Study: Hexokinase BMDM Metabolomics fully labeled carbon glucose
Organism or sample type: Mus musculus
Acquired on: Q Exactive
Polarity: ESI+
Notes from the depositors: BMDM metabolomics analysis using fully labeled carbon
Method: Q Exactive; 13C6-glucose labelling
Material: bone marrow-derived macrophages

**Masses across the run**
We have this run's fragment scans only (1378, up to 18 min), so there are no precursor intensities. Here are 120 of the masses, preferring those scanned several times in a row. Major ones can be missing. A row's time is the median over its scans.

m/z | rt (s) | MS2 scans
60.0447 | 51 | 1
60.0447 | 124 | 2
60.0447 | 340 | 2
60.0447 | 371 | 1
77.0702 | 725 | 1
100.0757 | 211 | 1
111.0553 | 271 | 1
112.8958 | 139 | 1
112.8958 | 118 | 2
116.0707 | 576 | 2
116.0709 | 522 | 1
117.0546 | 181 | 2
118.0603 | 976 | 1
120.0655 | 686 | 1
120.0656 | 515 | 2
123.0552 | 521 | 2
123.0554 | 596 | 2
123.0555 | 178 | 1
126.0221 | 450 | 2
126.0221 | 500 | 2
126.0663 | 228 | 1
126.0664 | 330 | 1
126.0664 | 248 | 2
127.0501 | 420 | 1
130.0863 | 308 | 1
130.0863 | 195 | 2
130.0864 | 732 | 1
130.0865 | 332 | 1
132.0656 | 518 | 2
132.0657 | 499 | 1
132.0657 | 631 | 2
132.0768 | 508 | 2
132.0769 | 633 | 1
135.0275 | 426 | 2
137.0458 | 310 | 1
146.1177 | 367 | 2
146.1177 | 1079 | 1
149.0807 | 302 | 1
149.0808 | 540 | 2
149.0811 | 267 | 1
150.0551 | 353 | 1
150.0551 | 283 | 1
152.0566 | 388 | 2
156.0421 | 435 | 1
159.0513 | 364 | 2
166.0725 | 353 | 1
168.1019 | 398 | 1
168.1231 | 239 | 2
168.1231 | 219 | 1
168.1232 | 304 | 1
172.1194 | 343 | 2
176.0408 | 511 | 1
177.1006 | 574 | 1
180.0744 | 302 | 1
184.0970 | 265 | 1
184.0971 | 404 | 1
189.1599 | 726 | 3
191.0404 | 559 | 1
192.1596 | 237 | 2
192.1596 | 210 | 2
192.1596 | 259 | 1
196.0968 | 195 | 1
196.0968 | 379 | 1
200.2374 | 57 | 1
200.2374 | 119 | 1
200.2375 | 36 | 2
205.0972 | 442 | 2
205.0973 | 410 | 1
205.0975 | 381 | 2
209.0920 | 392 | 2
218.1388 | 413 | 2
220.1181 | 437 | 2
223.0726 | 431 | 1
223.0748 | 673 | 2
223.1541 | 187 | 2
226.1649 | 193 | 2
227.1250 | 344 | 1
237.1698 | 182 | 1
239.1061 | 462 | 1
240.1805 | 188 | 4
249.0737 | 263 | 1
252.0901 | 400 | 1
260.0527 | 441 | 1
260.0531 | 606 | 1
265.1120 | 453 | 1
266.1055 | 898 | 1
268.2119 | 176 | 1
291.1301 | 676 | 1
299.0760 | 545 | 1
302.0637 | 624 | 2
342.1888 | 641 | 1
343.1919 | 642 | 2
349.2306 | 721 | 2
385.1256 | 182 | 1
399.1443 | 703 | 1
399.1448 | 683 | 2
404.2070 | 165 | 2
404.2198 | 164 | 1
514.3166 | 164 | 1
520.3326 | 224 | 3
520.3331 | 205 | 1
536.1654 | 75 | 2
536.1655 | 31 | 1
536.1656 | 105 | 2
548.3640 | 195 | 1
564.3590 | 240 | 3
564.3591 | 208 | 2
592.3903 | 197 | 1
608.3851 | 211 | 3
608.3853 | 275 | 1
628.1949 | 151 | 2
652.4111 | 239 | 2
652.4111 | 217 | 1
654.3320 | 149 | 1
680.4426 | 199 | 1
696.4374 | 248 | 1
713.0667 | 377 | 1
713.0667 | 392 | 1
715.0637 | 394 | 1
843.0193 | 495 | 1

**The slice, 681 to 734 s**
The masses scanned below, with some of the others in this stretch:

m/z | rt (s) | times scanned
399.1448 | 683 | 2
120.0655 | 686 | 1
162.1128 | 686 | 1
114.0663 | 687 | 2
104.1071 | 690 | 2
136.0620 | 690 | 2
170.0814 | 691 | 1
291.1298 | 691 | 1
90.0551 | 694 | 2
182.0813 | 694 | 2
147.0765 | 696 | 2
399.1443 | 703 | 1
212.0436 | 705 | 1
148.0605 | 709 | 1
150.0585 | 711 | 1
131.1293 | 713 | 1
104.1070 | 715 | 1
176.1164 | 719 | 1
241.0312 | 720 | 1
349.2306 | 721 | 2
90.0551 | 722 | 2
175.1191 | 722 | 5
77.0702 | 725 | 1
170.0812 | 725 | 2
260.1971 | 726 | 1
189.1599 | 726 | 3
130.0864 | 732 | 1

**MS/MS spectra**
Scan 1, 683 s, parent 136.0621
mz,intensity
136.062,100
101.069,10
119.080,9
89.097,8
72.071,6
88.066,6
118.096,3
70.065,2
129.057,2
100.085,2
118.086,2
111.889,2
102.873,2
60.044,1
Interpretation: Best ion formula, uncertain: C5H6N5+.

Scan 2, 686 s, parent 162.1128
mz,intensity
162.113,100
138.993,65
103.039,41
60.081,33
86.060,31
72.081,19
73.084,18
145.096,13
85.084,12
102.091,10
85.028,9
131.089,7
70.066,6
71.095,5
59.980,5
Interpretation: Ion formula C7H16NO3+; adduct and structure open. (p = 0.92).
Peak assignments: m/z 162.113 C7H16NO3+ precursor; m/z 103.039 C4H7O3+; m/z 102.091 C5H12NO+; m/z 86.060 C4H8NO+; m/z 85.028 C4H5O2+; m/z 72.081 C4H10N+; m/z 70.066 C4H8N+; m/z 60.081 C3H10N+

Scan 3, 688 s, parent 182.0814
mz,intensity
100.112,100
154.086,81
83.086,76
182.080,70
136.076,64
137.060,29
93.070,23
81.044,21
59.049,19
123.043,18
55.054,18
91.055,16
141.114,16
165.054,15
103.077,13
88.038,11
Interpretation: Ion formula C9H12NO3+; adduct and structure open. (p = 1.00).
Peak assignments: m/z 182.080 C9H12NO3+ precursor; m/z 165.054 C9H9O3+; m/z 154.086 C8H12NO2+; m/z 137.060 C8H9O2+; m/z 136.076 C8H10NO+; m/z 123.043 C7H7O2+; m/z 93.070 C7H9+; m/z 91.055 C7H7+; m/z 83.086 C6H11+; m/z 59.049 C3H7O+; m/z 55.054 C4H7+
Ranked candidates for C9H11NO3 [M+H]+: 15% Tyrosine, NC(Cc1ccc(O)cc1)C(=O)O; 5% CC12C(=O)N=C(O)C1C1CCC2O1; 80% something else

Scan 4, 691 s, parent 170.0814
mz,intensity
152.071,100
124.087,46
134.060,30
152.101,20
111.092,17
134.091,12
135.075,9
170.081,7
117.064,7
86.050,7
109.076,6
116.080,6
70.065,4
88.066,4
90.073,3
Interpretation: C8H12NO3+; most likely C8H11NO3 as [M+H]+. No structure assigned. This scan alone may not settle the call. (p = 0.79).
Peak assignments: m/z 170.081 C8H12NO3+ precursor; m/z 152.071 C8H10NO2+; m/z 134.060 C8H8NO+; m/z 70.065 C4H8N+
Ranked candidates for C8H11NO3 [M+H]+: 39% pyridoxine, Cc1ncc(CO)c(CO)c1O; 6% Norepinephrine, NCC(O)c1ccc(O)c(O)c1; 55% something else

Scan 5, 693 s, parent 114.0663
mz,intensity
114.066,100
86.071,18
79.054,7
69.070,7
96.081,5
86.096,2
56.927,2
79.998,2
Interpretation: Ion formula C4H8N3O+; adduct and structure open. This scan alone may not settle the call.

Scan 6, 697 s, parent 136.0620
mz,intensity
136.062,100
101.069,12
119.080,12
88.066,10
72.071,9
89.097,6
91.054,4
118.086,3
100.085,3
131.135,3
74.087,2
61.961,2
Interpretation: Best ion formula, uncertain: C5H6N5+. Possibly formed in the source.

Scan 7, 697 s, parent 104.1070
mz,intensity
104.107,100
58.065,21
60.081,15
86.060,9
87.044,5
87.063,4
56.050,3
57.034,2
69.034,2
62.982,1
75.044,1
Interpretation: [M]+ of C5H14NO; best candidate, uncertain: Choline, C[N+](C)(C)CCO. (p = 0.55). Class: Organonitrogen compounds.
Peak assignments: m/z 104.107 C5H14NO+ precursor; m/z 60.081 C3H10N+; m/z 58.065 C3H8N+; m/z 57.034 C3H5O+; m/z 56.050 C3H6N+
Ranked candidates for C5H14NO [M]+: 55% Choline, C[N+](C)(C)CCO; 45% something else

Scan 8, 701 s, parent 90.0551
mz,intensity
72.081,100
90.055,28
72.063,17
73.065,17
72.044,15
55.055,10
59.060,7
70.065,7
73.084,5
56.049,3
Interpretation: Ion formula C3H8NO2+; adduct and structure open. Possibly formed in the source.

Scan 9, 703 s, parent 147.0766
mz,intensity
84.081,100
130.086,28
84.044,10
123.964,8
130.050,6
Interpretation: Ion formula C5H11N2O3+; adduct and structure open.

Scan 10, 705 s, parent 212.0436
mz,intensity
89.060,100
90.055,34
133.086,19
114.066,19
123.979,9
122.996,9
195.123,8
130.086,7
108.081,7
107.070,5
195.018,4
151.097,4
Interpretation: [M+H]+ of C4H10N3O5P, probably Phosphocreatine, CN(CC(=O)O)C(=N)NP(=O)(O)O. (p = 0.71). Class: Carboxylic acids and derivatives.
Peak assignments: m/z 123.979 CH3NO4P+; m/z 114.066 C4H8N3O+; m/z 90.055 C3H8NO2+
Ranked candidates for C4H10N3O5P [M+H]+: 71% Phosphocreatine, CN(CC(=O)O)C(=N)NP(=O)(O)O; 29% something else

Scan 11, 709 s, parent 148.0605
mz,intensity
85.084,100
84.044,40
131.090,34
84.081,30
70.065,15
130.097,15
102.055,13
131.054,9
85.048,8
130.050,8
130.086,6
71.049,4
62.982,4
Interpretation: [M+H]+ of C5H9NO4; best candidate, uncertain: glutamic acid, NC(CCC(=O)O)C(=O)O. Some main peaks are unassigned, so the spectrum may be mixed.

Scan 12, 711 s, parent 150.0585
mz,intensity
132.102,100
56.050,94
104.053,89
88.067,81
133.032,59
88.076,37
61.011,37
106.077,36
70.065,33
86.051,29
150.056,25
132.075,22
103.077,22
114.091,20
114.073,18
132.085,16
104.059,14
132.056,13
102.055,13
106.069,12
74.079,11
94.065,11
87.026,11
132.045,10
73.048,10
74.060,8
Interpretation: Ion formula C5H12NO2S+; adduct and structure open.

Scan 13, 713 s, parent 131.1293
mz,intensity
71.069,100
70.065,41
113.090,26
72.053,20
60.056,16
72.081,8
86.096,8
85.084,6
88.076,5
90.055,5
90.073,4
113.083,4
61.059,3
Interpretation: Ion formula C5H15N4+; adduct and structure open.

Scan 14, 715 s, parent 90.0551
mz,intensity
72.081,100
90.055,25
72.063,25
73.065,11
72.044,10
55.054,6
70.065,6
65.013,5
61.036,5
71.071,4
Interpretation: Ion formula C3H8NO2+; adduct and structure open. Some main peaks are unassigned, so the spectrum may be mixed.

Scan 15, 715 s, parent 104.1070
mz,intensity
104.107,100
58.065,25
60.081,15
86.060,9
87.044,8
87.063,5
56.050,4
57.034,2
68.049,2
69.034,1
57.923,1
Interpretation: [M]+ of C5H14NO; best candidate, uncertain: Choline, C[N+](C)(C)CCO. (p = 0.55). Class: Organonitrogen compounds.
Peak assignments: m/z 104.107 C5H14NO+ precursor; m/z 60.081 C3H10N+; m/z 58.065 C3H8N+; m/z 57.034 C3H5O+; m/z 56.050 C3H6N+
Ranked candidates for C5H14NO [M]+: 55% Choline, C[N+](C)(C)CCO; 45% something else

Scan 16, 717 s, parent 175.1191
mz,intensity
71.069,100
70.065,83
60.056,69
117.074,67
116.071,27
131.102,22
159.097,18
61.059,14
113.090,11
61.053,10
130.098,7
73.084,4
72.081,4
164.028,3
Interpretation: Ion formula C6H15N4O2+; adduct and structure open. Some main peaks are unassigned, so the spectrum may be mixed.

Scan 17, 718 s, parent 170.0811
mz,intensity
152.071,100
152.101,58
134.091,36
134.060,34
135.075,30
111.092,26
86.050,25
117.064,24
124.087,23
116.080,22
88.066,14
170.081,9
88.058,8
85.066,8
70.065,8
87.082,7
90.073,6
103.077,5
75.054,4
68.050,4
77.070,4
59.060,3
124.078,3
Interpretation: C8H12NO3+; most likely C8H11NO3 as [M+H]+. No structure assigned. Some main peaks are unassigned, so the spectrum may be mixed.

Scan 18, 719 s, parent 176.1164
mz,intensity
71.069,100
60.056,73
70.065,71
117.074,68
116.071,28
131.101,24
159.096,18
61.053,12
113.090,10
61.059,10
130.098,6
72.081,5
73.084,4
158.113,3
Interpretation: Small ions: 116.071 C5H10NO2+, 70.065 C4H8N+. Often a marker: 70.065 (proline immonium); isomers are possible. Formula: undetermined. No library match.

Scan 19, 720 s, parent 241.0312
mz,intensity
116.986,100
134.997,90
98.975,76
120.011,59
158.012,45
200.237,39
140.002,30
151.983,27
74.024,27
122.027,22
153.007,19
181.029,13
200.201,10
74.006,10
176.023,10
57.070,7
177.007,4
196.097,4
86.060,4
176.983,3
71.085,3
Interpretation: Ion formula C6H13N2O4S2+; adduct and structure open. Some main peaks are unassigned, so the spectrum may be mixed.

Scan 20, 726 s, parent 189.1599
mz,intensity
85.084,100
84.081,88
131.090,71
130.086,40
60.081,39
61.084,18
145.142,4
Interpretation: Ion formula C9H21N2O2+; adduct and structure open. Some main peaks are unassigned, so the spectrum may be mixed.

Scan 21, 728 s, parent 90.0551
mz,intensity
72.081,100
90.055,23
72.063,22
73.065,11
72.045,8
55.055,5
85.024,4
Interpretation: Ion formula C3H8NO2+; adduct and structure open. Some main peaks are unassigned, so the spectrum may be mixed.

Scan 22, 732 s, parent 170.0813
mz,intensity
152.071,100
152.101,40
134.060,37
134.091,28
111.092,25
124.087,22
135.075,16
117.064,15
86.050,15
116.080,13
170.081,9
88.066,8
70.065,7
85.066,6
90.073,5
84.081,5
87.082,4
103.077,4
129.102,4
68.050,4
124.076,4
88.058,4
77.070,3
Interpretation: C8H12NO3+; most likely C8H11NO3 as [M+H]+. No structure assigned.

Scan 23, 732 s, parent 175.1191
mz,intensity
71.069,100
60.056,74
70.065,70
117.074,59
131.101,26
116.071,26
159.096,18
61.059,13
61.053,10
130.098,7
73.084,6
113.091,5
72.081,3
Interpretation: Ion formula C6H15N4O2+; adduct and structure open. Some main peaks are unassigned, so the spectrum may be mixed.

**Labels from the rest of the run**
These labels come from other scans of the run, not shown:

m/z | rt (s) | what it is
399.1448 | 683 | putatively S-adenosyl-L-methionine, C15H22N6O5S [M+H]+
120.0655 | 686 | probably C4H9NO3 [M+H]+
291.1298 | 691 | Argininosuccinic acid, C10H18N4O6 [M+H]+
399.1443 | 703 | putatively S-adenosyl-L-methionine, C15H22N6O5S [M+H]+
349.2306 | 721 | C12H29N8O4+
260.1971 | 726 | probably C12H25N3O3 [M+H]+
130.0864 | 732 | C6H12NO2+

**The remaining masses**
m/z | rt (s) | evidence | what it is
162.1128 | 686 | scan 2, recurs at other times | C7H16NO3+ (perhaps background, or a peak's tail)
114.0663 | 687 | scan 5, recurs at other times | probably C4H8N3O+ (perhaps background, or a peak's tail)
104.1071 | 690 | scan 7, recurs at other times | tentatively Choline, C5H14NO [M]+ (perhaps background, or a peak's tail)
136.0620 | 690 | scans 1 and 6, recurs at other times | tentatively C5H6N5+ (perhaps background, or a peak's tail)
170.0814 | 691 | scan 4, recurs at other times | probably C8H11NO3 [M+H]+ (perhaps background, or a peak's tail)
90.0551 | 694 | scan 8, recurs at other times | probably C3H8NO2+ (perhaps background, or a peak's tail)
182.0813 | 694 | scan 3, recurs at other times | C9H12NO3+ (perhaps background, or a peak's tail)
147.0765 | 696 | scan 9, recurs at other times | probably C5H11N2O3+ (perhaps background, or a peak's tail)
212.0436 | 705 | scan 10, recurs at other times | likely Phosphocreatine, C4H10N3O5P [M+H]+ (perhaps background, or a peak's tail)
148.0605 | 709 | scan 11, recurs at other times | tentatively glutamic acid, C5H9NO4 [M+H]+ (the spectrum may be mixed) (perhaps background, or a peak's tail)
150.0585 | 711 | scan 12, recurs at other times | probably C5H12NO2S+ (perhaps background, or a peak's tail)
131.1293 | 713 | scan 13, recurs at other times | probably C5H15N4+ (perhaps background, or a peak's tail)
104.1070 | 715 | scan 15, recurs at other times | tentatively Choline, C5H14NO [M]+ (perhaps background, or a peak's tail)
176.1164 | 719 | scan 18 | no label
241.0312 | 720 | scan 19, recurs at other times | probably C6H13N2O4S2+ (the spectrum may be mixed) (perhaps background, or a peak's tail)
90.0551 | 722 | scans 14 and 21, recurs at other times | probably C3H8NO2+ (the spectrum may be mixed) (perhaps background, or a peak's tail)
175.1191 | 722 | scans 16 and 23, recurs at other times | probably C6H15N4O2+ (the spectrum may be mixed) (perhaps background, or a peak's tail)
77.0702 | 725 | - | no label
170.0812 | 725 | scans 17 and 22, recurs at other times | probably C8H11NO3 [M+H]+ (the spectrum may be mixed) (perhaps background, or a peak's tail)
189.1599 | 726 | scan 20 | probably C9H21N2O2+ (the spectrum may be mixed)